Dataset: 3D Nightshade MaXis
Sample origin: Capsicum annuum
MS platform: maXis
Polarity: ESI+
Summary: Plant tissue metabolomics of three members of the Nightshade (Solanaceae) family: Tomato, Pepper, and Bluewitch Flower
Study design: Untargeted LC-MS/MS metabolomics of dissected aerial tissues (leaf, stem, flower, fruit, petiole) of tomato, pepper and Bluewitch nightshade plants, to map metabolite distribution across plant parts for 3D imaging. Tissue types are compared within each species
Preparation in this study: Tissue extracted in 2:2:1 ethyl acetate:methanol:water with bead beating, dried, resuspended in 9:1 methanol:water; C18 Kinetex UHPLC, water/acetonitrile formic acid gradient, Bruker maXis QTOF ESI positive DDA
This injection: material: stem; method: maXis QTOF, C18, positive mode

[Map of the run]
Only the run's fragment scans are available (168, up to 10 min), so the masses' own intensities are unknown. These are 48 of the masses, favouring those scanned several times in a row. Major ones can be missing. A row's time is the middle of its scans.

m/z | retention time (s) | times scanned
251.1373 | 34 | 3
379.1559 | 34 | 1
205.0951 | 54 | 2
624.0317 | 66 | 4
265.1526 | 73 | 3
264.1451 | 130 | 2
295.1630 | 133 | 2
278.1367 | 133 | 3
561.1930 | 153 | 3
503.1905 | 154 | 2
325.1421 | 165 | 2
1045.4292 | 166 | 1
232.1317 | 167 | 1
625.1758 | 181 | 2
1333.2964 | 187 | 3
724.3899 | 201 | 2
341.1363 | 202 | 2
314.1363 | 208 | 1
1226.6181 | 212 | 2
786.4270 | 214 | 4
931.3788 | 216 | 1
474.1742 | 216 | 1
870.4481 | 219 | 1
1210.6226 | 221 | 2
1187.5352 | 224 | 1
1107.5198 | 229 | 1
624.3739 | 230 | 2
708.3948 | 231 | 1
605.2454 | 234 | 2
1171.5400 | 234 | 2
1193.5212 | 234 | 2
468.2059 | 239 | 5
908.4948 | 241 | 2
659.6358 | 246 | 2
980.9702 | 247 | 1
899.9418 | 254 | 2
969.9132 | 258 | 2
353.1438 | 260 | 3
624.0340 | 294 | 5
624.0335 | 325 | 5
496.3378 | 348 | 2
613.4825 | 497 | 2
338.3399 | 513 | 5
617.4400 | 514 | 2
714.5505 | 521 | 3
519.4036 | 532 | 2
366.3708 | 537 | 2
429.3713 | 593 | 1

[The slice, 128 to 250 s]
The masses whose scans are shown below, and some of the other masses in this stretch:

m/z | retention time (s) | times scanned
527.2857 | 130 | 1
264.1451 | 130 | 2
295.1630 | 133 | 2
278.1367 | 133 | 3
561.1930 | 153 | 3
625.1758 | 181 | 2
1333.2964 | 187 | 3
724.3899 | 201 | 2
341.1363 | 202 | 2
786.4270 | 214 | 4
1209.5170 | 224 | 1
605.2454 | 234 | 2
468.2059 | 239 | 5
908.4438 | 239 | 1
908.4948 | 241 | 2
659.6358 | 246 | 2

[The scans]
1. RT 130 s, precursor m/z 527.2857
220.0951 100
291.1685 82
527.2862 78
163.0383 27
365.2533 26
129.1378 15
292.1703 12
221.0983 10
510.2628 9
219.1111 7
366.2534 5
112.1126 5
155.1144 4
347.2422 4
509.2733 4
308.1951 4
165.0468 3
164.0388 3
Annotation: Tentatively O=C(C=Cc1ccc(O)c(O)c1)NCCCNCCCCNCCCNC(=O)C=Cc1ccc(O)c(O)c1 (C28H38N4O6, [M+H]+). Likely class: Cinnamic acids and derivatives.
Candidates for C28H38N4O6 [M+H]+, with the chance of each:
  O=C(C=Cc1ccc(O)c(O)c1)NCCCNCCCCNCCCNC(=O)C=Cc1ccc(O)c(O)c1, p=0.63
  NCCCNCCCCN(CCCNC(=O)C=Cc1ccc(O)c(O)c1)C(=O)C=Cc1ccc(O)c(O)c1, p=0.04
  NCCCN(CCCCN(CCCN)C(=O)C=Cc1ccc(O)c(O)c1)C(=O)C=Cc1ccc(O)c(O)c1, p=0.04
  something else, p=0.29
Fragment ions:
  527.2862: C28H39N4O6+ precursor
  510.2628: C28H36N3O6+ (loss of NH3)
  366.2534: C23H32N3O+
  365.2533: C19H33N4O3+
  219.1111: C12H15N2O2+
  163.0383: C9H7O3+
  129.1378: C7H17N2+
  112.1126: C7H14N+

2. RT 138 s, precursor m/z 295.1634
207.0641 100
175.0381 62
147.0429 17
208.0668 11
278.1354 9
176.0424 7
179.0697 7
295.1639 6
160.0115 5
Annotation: Likely Sinapoylputrescine, COc1cc(C=CC(=O)NCCCCN)cc(OC)c1O (C15H22N2O4, [M+H]+).
Candidates for C15H22N2O4 [M+H]+, with the chance of each:
  Sinapoylputrescine, COc1cc(C=CC(=O)NCCCCN)cc(OC)c1O, p=0.76
  something else, p=0.24
Fragment ions:
  295.1639: C15H23N2O4+ precursor
  207.0641: C11H11O4+ (loss of C4H12N2)
  179.0697: C10H11O3+
  147.0429: C9H7O2+ coumaroyl acylium

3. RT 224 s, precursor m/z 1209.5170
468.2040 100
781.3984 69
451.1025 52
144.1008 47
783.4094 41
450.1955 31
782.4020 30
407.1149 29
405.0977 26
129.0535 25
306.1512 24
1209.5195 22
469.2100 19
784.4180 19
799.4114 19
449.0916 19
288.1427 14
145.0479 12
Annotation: Not annotated.

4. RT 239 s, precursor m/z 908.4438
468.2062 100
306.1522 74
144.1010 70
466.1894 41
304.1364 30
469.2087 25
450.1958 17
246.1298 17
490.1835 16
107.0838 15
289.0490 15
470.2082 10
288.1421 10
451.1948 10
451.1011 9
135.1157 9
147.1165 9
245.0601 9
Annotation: Small ions: 147.1165 C11H15+.

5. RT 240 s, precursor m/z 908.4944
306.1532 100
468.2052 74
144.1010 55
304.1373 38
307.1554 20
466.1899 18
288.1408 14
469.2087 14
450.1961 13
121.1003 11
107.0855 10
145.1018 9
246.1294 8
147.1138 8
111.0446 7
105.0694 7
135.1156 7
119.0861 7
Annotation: Small ions: 119.0861 C9H11+, 107.0855 C8H11+.

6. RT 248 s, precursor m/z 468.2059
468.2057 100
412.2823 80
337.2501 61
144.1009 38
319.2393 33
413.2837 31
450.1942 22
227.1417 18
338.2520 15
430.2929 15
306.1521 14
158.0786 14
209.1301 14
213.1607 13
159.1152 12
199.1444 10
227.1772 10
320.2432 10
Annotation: Mass differences fit H2O to 450.1942, C6H10O5 to 306.1521, C12H20O10 to 144.1009.

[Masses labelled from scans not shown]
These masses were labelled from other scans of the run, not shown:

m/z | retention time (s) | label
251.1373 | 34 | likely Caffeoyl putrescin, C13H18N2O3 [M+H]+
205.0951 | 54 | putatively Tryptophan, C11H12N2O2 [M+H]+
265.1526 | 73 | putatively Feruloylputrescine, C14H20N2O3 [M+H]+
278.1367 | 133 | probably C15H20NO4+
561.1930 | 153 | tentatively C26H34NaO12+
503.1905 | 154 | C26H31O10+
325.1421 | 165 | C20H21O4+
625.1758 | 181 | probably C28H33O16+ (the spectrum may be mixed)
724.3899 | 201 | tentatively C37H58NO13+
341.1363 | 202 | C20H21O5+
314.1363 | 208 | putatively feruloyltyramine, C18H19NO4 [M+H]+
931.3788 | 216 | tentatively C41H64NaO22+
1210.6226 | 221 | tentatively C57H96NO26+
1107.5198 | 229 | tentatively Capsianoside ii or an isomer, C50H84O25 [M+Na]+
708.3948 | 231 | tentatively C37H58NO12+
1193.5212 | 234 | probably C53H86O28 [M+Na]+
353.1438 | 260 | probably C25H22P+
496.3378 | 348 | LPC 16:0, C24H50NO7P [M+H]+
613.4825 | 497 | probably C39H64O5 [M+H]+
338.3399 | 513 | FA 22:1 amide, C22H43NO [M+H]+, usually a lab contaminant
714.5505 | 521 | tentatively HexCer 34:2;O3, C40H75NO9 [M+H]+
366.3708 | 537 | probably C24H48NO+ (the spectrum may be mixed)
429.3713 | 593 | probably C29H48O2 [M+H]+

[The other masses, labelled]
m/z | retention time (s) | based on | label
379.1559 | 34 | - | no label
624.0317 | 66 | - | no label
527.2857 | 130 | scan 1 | tentatively O=C(C=Cc1ccc(O)c(O)c1)NCCCNCCCCNCCCNC(=O)C=Cc1ccc(O)c(O)c1, C28H38N4O6 [M+H]+
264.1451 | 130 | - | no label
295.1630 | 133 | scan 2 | likely Sinapoylputrescine, C15H22N2O4 [M+H]+
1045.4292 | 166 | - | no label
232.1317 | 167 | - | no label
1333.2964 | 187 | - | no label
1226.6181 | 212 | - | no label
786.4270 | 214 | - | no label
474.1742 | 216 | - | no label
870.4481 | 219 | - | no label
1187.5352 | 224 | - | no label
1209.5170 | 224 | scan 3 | no label
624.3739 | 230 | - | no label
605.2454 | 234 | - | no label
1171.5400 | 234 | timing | probably [M+H]+ of the molecule that gives 1193.5212 (C53H86O28)
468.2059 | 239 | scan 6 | no label
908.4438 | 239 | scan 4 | no label
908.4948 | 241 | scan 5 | no label
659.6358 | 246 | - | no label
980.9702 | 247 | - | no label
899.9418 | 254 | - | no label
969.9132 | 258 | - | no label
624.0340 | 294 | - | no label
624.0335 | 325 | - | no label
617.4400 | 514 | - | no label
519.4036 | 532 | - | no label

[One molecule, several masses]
- At 234 s, 2 masses probably come from one molecule, C53H86O28: 1193.5212 [M+Na]+ and 1171.5400 [M+H]+.